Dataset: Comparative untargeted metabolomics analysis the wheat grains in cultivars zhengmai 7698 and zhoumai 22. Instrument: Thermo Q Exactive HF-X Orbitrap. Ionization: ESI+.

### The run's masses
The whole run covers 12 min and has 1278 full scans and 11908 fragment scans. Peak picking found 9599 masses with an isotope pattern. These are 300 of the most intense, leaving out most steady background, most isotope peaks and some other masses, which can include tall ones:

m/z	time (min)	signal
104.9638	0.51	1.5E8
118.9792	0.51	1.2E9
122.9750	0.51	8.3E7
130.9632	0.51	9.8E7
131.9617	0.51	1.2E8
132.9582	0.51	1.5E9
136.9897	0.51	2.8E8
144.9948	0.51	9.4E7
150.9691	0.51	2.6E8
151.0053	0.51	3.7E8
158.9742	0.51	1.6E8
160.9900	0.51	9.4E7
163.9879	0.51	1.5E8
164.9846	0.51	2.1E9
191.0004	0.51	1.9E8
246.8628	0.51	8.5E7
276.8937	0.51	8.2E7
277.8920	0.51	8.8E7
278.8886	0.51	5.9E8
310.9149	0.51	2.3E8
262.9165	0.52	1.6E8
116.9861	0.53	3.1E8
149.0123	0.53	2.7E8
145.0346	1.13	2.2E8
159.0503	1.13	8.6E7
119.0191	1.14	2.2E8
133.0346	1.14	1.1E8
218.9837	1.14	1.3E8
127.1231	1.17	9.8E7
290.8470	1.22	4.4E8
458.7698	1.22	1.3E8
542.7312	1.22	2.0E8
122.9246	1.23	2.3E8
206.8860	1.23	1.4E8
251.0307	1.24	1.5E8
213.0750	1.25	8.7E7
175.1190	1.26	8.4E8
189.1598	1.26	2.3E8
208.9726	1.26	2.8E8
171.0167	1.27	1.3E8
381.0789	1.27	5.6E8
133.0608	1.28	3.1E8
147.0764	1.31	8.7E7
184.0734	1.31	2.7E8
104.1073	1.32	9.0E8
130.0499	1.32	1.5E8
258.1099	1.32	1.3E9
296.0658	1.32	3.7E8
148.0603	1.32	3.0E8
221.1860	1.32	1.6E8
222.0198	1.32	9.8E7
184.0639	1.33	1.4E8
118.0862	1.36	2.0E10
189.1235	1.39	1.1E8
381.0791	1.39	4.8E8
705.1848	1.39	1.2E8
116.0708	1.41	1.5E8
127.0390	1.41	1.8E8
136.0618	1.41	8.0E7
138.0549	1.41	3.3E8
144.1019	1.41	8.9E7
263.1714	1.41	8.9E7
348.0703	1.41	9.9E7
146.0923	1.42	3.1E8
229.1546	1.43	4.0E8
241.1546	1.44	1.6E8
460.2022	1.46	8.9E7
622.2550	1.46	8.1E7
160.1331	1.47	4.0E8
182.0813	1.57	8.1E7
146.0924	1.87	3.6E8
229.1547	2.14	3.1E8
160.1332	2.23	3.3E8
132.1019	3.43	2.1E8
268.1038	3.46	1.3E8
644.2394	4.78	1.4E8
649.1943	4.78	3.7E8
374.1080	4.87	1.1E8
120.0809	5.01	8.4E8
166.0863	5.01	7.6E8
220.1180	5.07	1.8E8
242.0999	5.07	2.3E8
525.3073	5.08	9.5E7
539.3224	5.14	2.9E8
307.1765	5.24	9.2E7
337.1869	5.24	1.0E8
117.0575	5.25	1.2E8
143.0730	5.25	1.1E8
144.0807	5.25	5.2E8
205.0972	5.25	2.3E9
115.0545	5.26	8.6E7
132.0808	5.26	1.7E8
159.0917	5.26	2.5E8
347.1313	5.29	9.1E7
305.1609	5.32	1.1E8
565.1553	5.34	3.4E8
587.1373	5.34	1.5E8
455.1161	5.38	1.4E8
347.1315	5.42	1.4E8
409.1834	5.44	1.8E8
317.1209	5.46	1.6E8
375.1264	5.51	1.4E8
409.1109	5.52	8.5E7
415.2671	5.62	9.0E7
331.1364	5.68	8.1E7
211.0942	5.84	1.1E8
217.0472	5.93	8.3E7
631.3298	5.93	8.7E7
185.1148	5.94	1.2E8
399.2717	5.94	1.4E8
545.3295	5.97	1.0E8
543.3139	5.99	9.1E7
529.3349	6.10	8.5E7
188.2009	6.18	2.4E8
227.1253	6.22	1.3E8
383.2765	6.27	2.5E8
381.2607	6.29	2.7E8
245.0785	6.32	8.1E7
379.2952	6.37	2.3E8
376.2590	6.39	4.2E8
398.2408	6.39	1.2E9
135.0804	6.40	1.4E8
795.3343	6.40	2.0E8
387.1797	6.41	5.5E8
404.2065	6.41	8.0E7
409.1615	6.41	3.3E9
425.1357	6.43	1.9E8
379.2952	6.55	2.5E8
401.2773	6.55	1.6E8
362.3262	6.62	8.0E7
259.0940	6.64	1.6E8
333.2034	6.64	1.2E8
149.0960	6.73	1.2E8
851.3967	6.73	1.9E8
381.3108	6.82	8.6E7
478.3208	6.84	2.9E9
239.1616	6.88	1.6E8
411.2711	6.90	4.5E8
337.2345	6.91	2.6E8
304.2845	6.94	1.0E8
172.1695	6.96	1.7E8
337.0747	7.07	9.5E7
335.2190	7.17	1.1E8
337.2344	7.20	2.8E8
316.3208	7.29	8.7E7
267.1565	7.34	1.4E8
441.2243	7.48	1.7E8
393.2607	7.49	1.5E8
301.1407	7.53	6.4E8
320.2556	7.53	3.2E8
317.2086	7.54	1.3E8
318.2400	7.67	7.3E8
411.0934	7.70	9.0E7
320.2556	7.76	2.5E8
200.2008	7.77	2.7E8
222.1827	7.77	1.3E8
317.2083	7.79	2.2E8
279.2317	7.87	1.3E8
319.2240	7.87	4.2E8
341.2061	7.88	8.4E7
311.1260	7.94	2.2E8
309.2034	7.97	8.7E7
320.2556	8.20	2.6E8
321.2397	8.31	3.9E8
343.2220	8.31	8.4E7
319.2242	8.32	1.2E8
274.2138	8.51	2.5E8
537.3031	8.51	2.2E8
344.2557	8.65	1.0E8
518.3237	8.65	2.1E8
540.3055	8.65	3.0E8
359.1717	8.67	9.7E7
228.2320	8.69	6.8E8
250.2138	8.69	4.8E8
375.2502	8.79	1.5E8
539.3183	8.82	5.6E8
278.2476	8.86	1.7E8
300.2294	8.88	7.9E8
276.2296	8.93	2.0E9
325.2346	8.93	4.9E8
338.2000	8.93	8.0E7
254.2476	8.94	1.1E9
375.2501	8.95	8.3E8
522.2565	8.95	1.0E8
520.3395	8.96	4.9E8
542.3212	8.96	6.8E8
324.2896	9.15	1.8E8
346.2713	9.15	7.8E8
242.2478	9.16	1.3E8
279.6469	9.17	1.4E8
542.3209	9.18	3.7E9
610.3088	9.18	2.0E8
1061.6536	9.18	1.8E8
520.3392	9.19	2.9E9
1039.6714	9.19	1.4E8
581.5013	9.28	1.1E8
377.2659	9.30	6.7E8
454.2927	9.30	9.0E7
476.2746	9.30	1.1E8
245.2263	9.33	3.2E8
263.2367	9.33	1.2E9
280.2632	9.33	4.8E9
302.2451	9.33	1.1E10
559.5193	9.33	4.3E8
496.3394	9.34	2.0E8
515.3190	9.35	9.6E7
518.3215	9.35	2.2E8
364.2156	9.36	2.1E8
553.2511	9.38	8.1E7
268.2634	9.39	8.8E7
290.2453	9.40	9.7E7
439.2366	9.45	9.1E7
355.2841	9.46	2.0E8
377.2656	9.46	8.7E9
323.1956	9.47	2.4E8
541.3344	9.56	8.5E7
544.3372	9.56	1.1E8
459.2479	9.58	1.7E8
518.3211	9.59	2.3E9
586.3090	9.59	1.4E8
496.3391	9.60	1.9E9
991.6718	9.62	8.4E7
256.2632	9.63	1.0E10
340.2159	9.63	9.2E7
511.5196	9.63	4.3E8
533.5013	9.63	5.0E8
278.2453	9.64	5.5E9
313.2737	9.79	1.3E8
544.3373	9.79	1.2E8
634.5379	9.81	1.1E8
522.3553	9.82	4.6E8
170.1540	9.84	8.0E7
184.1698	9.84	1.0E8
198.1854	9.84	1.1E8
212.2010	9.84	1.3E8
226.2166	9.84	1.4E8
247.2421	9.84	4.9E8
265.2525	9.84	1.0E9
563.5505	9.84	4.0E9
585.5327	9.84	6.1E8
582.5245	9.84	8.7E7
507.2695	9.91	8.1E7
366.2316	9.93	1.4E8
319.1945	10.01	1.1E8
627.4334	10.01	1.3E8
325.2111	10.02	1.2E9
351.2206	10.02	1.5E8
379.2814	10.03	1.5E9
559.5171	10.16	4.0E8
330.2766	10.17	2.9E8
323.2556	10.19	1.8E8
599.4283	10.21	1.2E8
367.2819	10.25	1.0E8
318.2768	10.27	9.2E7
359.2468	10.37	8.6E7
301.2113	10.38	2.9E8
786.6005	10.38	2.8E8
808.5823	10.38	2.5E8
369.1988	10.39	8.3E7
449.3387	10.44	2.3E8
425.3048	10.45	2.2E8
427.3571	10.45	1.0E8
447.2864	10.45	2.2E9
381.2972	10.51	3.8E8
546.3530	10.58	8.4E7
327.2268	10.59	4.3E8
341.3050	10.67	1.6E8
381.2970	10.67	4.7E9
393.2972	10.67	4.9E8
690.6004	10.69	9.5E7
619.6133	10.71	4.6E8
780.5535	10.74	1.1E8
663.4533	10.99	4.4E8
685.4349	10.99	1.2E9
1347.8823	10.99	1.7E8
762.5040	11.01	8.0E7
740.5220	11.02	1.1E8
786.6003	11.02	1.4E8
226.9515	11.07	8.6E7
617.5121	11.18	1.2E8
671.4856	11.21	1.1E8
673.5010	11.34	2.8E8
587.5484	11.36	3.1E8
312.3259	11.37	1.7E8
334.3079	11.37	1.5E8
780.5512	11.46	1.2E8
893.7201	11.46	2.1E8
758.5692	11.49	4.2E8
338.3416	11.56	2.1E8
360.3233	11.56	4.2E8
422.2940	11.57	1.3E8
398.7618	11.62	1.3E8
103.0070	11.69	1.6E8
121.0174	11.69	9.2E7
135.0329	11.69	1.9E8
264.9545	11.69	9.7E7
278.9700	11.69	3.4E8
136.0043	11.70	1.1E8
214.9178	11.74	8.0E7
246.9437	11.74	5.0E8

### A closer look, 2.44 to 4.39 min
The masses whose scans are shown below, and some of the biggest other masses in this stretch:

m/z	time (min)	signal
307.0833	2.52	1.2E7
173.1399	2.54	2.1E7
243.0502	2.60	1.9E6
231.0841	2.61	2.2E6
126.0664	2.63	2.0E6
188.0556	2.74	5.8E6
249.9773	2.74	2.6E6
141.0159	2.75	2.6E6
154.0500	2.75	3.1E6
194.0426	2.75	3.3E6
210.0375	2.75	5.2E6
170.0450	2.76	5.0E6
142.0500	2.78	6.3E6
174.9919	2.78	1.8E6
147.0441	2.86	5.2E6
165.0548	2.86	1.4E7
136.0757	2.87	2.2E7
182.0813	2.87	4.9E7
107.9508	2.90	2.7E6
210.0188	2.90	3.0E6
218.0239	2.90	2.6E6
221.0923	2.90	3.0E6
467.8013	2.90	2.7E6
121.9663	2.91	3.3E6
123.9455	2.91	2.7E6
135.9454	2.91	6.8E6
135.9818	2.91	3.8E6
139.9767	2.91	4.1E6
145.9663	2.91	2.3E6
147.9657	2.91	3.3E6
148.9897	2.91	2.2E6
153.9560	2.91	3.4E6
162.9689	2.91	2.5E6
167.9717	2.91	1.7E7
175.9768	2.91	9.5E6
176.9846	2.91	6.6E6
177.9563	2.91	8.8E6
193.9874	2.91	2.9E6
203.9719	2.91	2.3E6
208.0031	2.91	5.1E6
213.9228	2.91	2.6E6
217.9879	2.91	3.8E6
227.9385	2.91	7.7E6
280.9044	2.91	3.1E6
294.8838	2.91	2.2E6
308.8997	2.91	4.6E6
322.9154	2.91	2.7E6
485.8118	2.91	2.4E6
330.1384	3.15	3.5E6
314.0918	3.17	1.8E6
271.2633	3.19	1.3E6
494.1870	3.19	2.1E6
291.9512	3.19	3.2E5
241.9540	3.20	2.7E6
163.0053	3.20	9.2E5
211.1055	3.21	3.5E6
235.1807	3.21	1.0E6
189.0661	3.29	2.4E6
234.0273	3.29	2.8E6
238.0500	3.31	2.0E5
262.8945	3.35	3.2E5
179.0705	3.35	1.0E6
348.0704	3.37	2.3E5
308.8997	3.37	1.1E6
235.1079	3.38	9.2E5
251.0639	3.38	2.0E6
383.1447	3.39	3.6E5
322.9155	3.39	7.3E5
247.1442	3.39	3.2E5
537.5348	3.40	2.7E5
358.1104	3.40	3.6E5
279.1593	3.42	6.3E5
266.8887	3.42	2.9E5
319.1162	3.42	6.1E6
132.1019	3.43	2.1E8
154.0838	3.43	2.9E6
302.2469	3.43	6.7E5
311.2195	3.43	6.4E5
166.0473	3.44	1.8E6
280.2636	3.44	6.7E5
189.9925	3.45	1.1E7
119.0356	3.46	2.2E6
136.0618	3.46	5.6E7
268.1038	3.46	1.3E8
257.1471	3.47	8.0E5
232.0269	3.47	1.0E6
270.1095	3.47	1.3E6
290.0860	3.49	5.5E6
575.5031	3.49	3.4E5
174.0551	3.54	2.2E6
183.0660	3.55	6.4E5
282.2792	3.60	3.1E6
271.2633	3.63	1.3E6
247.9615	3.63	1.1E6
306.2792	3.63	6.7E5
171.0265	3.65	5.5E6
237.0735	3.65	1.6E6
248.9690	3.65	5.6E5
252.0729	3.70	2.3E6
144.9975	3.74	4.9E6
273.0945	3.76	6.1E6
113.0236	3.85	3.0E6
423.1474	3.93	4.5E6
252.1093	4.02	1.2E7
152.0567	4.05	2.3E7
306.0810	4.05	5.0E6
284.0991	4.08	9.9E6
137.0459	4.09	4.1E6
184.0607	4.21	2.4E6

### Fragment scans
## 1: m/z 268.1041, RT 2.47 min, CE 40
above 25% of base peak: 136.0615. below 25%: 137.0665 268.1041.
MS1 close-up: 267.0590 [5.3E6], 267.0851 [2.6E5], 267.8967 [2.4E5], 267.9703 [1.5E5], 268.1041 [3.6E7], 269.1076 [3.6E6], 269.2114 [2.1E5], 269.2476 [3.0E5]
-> Likely Adenosine, Nc1ncnc2c1ncn2C1OC(CO)C(O)C1O (C10H13N5O4, [M+H]+). Confidence 0.75.
Peaks: 136.0615: C5H6N5+ protonated adenine; 268.1041: C10H14N5O4+ (precursor)
Candidates for C10H13N5O4 [M+H]+, with the chance of each: Adenosine, Nc1ncnc2c1ncn2C1OC(CO)C(O)C1O 75%; other 25%

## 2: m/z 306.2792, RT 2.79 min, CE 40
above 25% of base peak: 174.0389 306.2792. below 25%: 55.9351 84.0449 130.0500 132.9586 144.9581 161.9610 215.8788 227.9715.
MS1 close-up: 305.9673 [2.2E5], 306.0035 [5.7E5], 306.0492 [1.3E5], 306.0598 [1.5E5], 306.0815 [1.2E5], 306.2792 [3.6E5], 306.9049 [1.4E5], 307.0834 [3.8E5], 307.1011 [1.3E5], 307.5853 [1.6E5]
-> Tentative composition C20H36NO+. A better scan would help confirm this. The spectrum may be mixed.

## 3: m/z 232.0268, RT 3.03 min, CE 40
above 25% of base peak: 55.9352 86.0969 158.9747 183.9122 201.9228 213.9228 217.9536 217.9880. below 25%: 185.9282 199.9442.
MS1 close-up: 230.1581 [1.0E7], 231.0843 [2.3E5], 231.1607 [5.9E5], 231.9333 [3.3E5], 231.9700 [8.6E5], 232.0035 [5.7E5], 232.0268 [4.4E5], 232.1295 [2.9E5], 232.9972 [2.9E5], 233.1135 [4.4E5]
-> Likely inorganic or metal-containing ion. Confidence 0.80. The spectrum may be mixed.

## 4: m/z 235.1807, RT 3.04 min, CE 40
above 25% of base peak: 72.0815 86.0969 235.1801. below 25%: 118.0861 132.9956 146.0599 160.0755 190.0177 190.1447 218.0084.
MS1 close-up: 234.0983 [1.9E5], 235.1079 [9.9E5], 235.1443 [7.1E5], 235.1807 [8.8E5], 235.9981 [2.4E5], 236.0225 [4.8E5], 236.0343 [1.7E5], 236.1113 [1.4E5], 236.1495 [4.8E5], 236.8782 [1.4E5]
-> Likely formula C14H22N2O ([M+H]+, ion C14H23N2O+). Confidence 0.89. The spectrum may be mixed.
Peaks: 72.0815: C4H10N+ (loss of C10H13NO); 86.0969: C5H12N+ (loss of C9H11NO); 235.1801: C14H23N2O+ (precursor)

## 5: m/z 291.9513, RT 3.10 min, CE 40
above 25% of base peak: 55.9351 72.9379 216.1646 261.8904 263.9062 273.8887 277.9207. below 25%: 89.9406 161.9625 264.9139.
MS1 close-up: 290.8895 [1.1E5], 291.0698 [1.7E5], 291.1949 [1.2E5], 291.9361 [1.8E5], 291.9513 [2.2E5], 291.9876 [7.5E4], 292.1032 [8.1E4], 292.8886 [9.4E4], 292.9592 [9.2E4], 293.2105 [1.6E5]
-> Likely inorganic or metal-containing ion. Confidence 0.80. The spectrum may be mixed.

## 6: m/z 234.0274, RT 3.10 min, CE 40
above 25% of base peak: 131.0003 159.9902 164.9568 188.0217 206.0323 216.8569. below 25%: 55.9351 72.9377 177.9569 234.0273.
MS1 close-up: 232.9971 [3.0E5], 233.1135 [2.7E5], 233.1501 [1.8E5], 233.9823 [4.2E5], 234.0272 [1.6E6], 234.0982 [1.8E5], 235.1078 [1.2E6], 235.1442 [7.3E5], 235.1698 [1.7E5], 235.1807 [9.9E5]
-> Losses from the precursor: CO to 206.0323, CH2O2 to 188.0217. No formula scored well. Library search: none.

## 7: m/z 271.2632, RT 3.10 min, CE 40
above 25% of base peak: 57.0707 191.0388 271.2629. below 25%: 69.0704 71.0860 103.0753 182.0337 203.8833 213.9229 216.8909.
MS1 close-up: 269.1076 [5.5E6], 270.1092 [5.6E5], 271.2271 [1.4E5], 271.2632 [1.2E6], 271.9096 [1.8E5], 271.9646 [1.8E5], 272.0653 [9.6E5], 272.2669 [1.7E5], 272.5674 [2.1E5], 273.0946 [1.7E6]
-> Likely formula C17H34O2 ([M+H]+, ion C17H35O2+).

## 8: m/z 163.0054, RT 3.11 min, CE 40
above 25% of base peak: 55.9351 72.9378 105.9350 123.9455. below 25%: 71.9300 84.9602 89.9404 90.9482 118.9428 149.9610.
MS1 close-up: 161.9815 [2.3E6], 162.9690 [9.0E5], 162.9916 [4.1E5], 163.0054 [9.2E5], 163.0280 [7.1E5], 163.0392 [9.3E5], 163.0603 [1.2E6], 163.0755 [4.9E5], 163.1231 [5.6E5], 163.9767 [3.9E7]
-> Likely inorganic or metal-containing ion. Confidence 0.80. The spectrum may be mixed.

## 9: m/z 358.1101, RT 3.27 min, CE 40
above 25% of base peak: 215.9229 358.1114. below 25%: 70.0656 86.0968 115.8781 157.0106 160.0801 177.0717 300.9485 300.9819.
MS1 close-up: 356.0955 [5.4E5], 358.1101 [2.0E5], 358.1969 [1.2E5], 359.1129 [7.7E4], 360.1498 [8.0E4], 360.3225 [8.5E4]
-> By mass alone: 86.0968 C5H12N+, 70.0656 C4H8N+. No formula scored well. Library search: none.

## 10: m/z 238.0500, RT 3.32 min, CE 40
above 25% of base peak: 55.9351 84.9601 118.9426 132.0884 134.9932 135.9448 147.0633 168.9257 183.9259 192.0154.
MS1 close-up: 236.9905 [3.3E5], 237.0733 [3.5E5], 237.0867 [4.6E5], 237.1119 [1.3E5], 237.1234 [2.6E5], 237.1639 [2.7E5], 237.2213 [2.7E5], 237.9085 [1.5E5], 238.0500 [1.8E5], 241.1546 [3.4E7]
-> Likely inorganic or metal-containing ion. Confidence 0.65. The spectrum may be mixed.

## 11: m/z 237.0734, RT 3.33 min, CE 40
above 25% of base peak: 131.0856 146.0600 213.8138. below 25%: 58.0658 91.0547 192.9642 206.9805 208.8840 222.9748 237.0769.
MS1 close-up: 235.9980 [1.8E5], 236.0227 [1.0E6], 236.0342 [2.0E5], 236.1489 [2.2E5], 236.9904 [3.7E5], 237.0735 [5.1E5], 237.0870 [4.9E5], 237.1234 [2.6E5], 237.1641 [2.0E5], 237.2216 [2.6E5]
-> By mass alone: 146.0600 C9H8NO+, 91.0547 C7H7+, 58.0658 C3H8N+. No formula scored well. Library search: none. The spectrum may be mixed.

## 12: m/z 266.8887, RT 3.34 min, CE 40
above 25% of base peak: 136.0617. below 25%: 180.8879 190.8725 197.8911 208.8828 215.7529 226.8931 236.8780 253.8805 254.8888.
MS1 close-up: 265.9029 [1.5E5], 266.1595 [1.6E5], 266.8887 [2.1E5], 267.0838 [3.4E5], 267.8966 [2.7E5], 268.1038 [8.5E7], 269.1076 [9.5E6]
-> Likely inorganic or metal-containing ion. Confidence 0.80. The spectrum may be mixed.

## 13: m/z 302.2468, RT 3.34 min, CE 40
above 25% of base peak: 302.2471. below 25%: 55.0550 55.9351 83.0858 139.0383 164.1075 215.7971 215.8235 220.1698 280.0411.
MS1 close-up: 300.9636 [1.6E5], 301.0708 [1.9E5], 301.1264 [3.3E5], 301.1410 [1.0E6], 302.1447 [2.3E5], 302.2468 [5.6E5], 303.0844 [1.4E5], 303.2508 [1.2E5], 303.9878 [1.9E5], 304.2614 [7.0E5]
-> Tentative composition C20H32NO+. A better scan would help confirm this.

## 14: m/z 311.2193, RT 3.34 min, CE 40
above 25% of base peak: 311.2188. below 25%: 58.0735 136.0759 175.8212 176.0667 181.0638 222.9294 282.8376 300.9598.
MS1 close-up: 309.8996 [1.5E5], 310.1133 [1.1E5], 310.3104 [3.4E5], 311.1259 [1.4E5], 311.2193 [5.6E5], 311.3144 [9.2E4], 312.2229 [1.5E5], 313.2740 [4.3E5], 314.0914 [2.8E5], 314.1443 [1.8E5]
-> Tentative composition C16H32NaO4+. Another ion of the same compound would help confirm this.

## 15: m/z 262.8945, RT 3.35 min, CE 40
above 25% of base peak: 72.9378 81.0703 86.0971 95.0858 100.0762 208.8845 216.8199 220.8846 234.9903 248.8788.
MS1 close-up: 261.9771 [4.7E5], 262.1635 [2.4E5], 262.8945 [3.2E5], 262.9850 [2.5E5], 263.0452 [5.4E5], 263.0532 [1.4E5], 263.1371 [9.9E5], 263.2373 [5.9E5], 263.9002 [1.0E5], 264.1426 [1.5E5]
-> Losses from the precursor: C2H2O to 220.8846. No formula scored well. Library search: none. The spectrum may be mixed.

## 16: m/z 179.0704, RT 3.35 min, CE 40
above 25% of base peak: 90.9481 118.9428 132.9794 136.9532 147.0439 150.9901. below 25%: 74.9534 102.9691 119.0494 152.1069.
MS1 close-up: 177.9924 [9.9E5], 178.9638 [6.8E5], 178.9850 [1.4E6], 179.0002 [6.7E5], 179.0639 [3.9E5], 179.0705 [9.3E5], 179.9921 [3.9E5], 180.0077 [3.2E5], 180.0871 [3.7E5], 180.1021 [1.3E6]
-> Tentative composition C10H11O3+. This spectrum alone may not be enough to confirm it. Some main peaks are unassigned, so the spectrum may be mixed. The spectrum may be mixed.

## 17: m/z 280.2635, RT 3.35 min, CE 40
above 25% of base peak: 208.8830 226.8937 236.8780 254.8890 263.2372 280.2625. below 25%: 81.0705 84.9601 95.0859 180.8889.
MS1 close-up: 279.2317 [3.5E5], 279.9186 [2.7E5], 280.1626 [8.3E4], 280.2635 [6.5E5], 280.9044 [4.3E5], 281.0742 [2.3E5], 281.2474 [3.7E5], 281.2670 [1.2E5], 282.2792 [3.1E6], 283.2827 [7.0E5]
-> Tentative composition C18H34NO+. This spectrum alone may not be enough to confirm it. Some main peaks are unassigned, so the spectrum may be mixed. The spectrum may be mixed.

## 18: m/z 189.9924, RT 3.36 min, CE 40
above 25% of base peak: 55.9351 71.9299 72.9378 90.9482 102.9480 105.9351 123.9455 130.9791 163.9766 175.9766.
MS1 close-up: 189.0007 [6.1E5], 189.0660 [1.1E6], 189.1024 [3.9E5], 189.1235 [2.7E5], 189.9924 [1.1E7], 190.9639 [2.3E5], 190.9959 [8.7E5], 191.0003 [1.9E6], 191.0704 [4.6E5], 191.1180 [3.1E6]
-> Likely inorganic or metal-containing ion. Confidence 0.80.

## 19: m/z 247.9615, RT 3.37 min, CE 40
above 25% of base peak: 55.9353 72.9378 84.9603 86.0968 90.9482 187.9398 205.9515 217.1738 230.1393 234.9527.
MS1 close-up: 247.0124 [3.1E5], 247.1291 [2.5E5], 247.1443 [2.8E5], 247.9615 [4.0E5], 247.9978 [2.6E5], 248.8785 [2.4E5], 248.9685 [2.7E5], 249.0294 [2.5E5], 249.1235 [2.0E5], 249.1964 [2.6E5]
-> Likely inorganic or metal-containing ion. Confidence 0.80. The spectrum may be mixed.

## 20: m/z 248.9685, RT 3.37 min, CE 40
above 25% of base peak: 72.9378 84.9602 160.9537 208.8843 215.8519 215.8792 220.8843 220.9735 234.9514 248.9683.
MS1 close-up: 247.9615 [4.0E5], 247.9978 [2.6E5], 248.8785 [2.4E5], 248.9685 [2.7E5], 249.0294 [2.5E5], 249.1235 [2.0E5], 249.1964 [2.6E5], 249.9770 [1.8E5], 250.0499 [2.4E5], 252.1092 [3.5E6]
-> Likely inorganic or metal-containing ion. Confidence 0.80. The spectrum may be mixed.

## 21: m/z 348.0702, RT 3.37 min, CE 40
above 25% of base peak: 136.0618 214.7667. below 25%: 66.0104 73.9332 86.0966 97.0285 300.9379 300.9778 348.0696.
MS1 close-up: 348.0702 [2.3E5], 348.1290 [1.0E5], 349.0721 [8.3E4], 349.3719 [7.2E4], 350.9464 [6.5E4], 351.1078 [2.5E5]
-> By mass alone: 136.0618 C5H6N5+, 97.0285 C5H5O2+, 86.0966 C5H12N+. Often a marker: 136.0618 (protonated adenine); isomers are possible. No formula scored well. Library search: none.

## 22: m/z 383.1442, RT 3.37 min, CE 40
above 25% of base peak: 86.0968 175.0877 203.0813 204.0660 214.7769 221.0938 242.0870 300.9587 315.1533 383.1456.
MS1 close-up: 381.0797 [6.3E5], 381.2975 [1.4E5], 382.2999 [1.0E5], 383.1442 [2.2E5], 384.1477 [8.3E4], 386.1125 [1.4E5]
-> Losses from the precursor: C6H12O6 to 203.0813. By mass alone: 86.0968 C5H12N+. Often a marker: 86.0968 (leucine or isoleucine immonium); isomers are possible. No formula scored well. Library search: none.

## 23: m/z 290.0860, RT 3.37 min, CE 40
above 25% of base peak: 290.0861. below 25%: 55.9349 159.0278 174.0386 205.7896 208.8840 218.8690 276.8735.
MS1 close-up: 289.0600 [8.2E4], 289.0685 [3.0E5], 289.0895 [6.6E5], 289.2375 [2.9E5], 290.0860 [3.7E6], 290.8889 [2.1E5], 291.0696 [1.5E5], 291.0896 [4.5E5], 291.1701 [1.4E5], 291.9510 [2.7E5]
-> This mass peaks at the same time as that of scan 1, and together they fit one molecule, C10H13N5O4, as [M+H]+ there and [M+Na]+ here. That would make the ion C10H13N5NaO4+.
Peaks: 159.0278: C5H4N4NaO+ (loss of C5H9NO3); 174.0386: C5H5N5NaO+ (loss of C5H8O3); 290.0861: C10H13N5NaO4+ (precursor)
Candidates for C10H13N5O4 [M+Na]+, with the chance of each: Nn1cnc2c(ncn2C2CC(O)C(CO)O2)c1=O 24%; 2'-Deoxyguanosine, N=c1nc(O)c2ncn(C3CC(O)C(CO)O3)c2[nH]1 3%; other 73%

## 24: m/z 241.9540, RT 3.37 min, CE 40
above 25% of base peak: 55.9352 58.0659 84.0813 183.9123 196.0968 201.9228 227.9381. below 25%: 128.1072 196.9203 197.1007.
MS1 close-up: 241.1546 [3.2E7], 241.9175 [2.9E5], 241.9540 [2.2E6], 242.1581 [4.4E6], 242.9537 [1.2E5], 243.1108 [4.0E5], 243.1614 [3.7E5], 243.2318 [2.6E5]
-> Reads as iron adduct ion (FeC4H10O6S+). Confidence 0.90. The spectrum may be mixed.

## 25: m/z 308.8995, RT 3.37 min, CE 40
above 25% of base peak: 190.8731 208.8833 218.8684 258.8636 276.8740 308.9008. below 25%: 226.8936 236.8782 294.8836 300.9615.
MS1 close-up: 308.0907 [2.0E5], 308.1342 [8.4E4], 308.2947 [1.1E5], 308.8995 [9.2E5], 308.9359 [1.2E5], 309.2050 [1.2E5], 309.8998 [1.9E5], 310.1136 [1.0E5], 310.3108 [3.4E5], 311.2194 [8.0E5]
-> Likely inorganic or metal-containing ion. Confidence 0.80.

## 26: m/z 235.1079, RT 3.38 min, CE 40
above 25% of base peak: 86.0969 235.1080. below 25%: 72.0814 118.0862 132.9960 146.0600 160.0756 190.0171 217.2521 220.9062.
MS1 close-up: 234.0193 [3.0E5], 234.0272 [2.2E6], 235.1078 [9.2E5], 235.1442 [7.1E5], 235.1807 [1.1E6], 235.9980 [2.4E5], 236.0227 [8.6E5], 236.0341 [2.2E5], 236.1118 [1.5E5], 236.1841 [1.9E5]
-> Likely formula C12H14N2O3 ([M+H]+, ion C12H15N2O3+). The spectrum may be mixed.

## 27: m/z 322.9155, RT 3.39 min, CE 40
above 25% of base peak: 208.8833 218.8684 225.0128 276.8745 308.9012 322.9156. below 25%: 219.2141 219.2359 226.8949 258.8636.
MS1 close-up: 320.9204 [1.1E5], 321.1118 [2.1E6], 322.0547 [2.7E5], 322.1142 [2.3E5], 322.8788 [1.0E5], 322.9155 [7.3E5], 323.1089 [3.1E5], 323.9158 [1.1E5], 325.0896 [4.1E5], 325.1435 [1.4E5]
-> Likely inorganic or metal-containing ion. Confidence 0.80.

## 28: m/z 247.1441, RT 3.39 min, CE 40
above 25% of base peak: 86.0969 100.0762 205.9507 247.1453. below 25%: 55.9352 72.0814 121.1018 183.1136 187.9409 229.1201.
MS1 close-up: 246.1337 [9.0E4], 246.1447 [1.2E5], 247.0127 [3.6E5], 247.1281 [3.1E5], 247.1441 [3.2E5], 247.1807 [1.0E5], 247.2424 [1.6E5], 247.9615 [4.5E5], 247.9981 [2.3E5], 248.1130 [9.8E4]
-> By mass alone: 121.1018 C9H13+, 100.0762 C5H10NO+, 86.0969 C5H12N+, 72.0814 C4H10N+. Often a marker: 86.0969 (leucine or isoleucine immonium); isomers are possible. No formula scored well. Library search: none. The spectrum may be mixed.

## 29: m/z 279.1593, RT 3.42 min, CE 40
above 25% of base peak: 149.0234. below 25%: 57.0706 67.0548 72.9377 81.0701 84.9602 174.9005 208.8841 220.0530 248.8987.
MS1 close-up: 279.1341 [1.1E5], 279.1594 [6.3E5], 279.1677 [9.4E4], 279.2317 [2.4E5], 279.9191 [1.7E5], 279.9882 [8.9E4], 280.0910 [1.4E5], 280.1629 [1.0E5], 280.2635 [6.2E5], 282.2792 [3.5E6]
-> The ion is C16H23O4+. Confidence 1.00.
Peaks: 57.0706: C4H9+; 67.0548: C5H7+; 81.0701: C6H9+ (loss of C10H14O4); 149.0234: C8H5O3+ (loss of C8H18O)

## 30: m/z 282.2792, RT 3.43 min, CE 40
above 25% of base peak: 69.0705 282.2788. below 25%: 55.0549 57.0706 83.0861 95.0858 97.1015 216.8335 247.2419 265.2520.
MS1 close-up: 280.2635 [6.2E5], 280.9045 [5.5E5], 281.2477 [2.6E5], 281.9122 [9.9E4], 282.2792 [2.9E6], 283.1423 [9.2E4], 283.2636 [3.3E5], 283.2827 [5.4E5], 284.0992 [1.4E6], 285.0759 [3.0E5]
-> The ion is C18H36NO+. Confidence 1.00.
Peaks: 55.0549: C4H7+; 57.0706: C4H9+; 69.0705: C5H9+; 83.0861: C6H11+ (loss of C12H25NO); 95.0858: C7H11+ (loss of C11H25NO); 97.1015: C7H13+ (loss of C11H23NO); 247.2419: C18H31+ (loss of H2O + NH3); 282.2788: C18H36NO+ (precursor)

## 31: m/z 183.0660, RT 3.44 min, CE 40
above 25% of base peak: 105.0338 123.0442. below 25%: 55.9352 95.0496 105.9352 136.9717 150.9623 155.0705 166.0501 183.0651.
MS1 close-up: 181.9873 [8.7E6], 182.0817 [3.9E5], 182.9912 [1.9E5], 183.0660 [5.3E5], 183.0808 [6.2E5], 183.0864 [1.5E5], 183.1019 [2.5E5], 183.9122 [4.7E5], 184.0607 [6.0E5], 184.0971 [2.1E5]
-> The ion is C9H11O4+. Confidence 0.92.
Peaks: 95.0496: C6H7O+ (loss of C3H4O3); 105.0338: C7H5O+ (loss of C2H6O3); 123.0442: C7H7O2+ (loss of C2H4O2); 155.0705: C8H11O3+ (loss of CO); 183.0651: C9H11O4+ (precursor)

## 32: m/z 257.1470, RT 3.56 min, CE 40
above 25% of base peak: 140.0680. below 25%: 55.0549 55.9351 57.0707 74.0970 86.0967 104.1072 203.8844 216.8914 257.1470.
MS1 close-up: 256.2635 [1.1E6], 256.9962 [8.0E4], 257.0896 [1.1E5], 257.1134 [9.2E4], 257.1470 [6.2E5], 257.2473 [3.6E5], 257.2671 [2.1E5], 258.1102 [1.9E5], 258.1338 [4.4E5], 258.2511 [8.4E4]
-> The ion is C10H22N2NaO4+. Confidence 0.97.
Peaks: 55.0549: C4H7+; 57.0707: C4H9+; 74.0970: C4H12N+ (loss of C6H10NNaO4); 86.0967: C5H12N+ (loss of C5H10NNaO4); 104.1072: C5H14NO+ (loss of C5H8NNaO3); 140.0680: C5H11NNaO2+ (loss of C5H11NO2); 257.1470: C10H22N2NaO4+ (precursor)

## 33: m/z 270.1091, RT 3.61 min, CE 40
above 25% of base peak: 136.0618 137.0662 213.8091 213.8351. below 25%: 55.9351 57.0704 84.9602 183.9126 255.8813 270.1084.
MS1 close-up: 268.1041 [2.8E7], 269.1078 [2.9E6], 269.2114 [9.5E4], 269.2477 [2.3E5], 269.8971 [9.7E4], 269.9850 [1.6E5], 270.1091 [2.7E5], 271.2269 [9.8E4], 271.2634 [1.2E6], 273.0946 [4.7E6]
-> By mass alone: 136.0618 C5H6N5+, 57.0704 C4H9+. Often a marker: 136.0618 (protonated adenine); isomers are possible. No formula scored well. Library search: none. The spectrum may be mixed.

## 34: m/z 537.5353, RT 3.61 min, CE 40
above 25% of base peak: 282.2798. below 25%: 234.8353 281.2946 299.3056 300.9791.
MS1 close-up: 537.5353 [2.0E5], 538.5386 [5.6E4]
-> Likely formula C34H68N2O2 ([M+H]+, ion C34H69N2O2+). Confidence 0.98.
Peaks: 282.2798: C18H36NO+; 299.3056: C18H39N2O+
Candidates for C34H68N2O2 [M+H]+, with the chance of each: N-[2-(hexadecanoylamino)ethyl]hexadecanamide, CCCCCCCCCCCCCCCC(=O)NCCNC(=O)CCCCCCCCCCCCCCC 57%; other 43%

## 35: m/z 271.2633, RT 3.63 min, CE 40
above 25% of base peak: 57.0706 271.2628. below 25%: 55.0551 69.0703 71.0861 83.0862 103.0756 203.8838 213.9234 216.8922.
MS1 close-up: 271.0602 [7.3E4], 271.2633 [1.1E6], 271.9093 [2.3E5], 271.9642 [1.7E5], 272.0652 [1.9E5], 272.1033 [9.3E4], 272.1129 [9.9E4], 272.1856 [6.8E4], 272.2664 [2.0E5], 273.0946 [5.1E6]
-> Likely formula C17H34O2 ([M+H]+, ion C17H35O2+). Confidence 0.95. Class: Fatty Acyls.
Peaks: 55.0551: C4H7+; 57.0706: C4H9+; 69.0703: C5H9+; 71.0861: C5H11+; 83.0862: C6H11+ (loss of C11H24O2); 103.0756: C5H11O2+ (loss of C12H24); 271.2628: C17H35O2+ (precursor)

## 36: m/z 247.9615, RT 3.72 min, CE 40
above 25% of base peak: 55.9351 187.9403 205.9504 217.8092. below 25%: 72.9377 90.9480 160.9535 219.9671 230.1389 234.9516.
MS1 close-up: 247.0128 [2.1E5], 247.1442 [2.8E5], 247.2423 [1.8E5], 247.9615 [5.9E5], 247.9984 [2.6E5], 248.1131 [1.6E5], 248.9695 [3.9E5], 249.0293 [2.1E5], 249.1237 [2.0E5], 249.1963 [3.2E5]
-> Likely inorganic or metal-containing ion. Confidence 0.80. The spectrum may be mixed.

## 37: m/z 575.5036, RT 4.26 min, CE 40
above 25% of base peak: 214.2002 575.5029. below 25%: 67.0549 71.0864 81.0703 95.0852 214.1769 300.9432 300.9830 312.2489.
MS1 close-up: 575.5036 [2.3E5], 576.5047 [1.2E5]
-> By mass alone: 81.0703 C6H9+, 67.0549 C5H7+. No formula scored well. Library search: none.

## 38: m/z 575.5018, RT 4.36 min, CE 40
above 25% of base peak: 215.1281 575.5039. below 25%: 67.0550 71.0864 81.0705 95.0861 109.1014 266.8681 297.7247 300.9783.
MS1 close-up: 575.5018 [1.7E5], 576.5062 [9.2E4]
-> Candidate ion formulas, none certain: C37H67O4+, score 0.52. If C37H67O4+: fragments: 215.1281 C11H19O4+, 109.1014 C8H13+, 95.0861 C7H11+, 81.0705 C6H9+, 71.0864 C5H11+, 67.0550 C5H7+. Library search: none.

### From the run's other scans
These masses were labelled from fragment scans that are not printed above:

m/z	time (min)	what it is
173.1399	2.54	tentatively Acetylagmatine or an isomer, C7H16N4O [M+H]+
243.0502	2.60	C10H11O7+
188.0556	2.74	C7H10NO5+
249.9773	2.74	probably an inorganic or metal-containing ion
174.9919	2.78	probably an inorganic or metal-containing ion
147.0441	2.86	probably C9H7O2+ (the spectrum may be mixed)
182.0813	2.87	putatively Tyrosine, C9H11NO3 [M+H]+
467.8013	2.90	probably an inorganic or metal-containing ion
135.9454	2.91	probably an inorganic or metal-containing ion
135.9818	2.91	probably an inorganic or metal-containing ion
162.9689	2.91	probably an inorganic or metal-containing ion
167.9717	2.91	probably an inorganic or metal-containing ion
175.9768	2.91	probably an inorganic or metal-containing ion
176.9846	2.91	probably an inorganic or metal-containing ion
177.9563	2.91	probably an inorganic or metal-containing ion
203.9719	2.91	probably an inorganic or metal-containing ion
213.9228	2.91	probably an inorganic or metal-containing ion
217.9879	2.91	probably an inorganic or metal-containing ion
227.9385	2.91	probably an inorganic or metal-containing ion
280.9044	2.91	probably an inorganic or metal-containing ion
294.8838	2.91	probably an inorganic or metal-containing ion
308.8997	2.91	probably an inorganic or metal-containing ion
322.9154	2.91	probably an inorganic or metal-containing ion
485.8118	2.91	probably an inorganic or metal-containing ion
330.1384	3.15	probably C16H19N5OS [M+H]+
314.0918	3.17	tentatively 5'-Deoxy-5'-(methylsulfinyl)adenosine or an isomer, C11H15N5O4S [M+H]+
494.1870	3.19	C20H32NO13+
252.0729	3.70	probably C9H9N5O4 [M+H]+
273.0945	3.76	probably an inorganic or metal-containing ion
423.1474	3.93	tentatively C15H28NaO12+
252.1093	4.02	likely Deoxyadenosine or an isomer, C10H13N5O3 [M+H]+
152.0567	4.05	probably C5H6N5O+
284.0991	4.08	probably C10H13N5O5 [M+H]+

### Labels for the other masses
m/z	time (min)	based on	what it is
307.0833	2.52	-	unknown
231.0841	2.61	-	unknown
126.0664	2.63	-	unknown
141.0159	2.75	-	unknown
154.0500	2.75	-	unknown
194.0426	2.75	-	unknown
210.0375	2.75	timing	probably [M+Na]+ of the molecule that gives 188.0556 (C7H9NO5)
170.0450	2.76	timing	probably [M+H-H2O]+ of the molecule that gives 188.0556 (C7H9NO5)
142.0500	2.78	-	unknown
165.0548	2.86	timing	probably [M+H-NH3]+ of the molecule that gives 182.0813 (putatively Tyrosine)
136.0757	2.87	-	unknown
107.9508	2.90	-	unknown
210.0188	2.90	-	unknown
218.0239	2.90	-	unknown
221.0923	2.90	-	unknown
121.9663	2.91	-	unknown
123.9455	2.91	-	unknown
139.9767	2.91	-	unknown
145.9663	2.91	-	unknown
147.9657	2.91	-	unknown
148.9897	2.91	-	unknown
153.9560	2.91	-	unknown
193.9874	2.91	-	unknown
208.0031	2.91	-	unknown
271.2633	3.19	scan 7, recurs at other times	probably C17H34O2 [M+H]+ (perhaps background, or a peak's tail)
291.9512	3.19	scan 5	probably an inorganic or metal-containing ion
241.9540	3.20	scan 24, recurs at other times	probably an iron adduct ion (perhaps background, or a peak's tail)
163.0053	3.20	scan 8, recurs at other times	probably an inorganic or metal-containing ion (perhaps background, or a peak's tail)
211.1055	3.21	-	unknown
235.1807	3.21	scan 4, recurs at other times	probably C14H22N2O [M+H]+ (the spectrum may be mixed) (perhaps background, or a peak's tail)
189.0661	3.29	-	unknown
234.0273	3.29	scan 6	unknown
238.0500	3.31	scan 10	probably an inorganic or metal-containing ion
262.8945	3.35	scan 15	unknown
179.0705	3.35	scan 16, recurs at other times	tentatively C10H11O3+ (the spectrum may be mixed) (perhaps background, or a peak's tail)
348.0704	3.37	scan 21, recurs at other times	unknown (perhaps background, or a peak's tail)
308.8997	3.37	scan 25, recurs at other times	probably an inorganic or metal-containing ion (perhaps background, or a peak's tail)
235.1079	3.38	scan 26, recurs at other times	probably C12H14N2O3 [M+H]+ (the spectrum may be mixed) (perhaps background, or a peak's tail)
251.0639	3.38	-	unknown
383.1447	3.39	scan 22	unknown
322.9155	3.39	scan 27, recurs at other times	probably an inorganic or metal-containing ion (perhaps background, or a peak's tail)
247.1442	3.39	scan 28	unknown
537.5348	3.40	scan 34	probably C34H68N2O2 [M+H]+
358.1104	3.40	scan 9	unknown
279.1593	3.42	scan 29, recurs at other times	C16H23O4+ (perhaps background, or a peak's tail)
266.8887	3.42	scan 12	probably an inorganic or metal-containing ion
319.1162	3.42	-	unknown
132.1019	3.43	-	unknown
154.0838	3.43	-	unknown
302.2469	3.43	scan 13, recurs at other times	tentatively C20H32NO+ (perhaps background, or a peak's tail)
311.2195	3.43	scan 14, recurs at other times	tentatively C16H32NaO4+ (perhaps background, or a peak's tail)
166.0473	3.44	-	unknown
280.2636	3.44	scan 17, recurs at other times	tentatively C18H34NO+ (the spectrum may be mixed) (perhaps background, or a peak's tail)
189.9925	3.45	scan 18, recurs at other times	probably an inorganic or metal-containing ion (perhaps background, or a peak's tail)
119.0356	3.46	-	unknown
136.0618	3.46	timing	probably an in-source fragment of the molecule that gives 268.1038 (likely Adenosine)
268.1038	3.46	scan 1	likely Adenosine, C10H13N5O4 [M+H]+
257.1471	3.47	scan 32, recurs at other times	C10H22N2NaO4+ (perhaps background, or a peak's tail)
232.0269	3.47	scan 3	probably an inorganic or metal-containing ion
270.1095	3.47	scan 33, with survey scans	probably an isotope peak of 268.1038
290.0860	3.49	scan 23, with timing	probably [M+Na]+ of the molecule that gives 268.1038 (likely Adenosine)
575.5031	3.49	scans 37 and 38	unknown
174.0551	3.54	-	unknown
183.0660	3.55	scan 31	C9H11O4+
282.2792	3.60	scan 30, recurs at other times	C18H36NO+ (perhaps background, or a peak's tail)
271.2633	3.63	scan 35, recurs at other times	probably C17H34O2 [M+H]+ (perhaps background, or a peak's tail)
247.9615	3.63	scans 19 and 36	probably an inorganic or metal-containing ion
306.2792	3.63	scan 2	tentatively C20H36NO+ (the spectrum may be mixed)
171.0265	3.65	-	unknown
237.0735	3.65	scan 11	unknown
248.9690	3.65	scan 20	probably an inorganic or metal-containing ion
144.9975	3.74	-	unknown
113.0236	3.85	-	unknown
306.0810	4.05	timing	probably [M+Na]+ of the molecule that gives 284.0991 (C10H13N5O5)
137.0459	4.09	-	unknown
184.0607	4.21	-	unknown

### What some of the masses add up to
- At 2.74 min, 3 masses probably come from one molecule, C7H9NO5: 188.0556 [M+H]+, 210.0375 [M+Na]+ and 170.0450 [M+H-H2O]+.
- At 2.87 min, 2 masses probably come from one molecule, putatively Tyrosine (C9H11NO3): 182.0813 [M+H]+ and 165.0548 [M+H-NH3]+.
- At 3.46 min, 3 masses probably come from one molecule, likely Adenosine (C10H13N5O4): 268.1038 [M+H]+, 290.0860 [M+Na]+ and 136.0618 fragment.
- At 4.08 min, 2 masses probably come from one molecule, C10H13N5O5: 284.0991 [M+H]+ and 306.0810 [M+Na]+.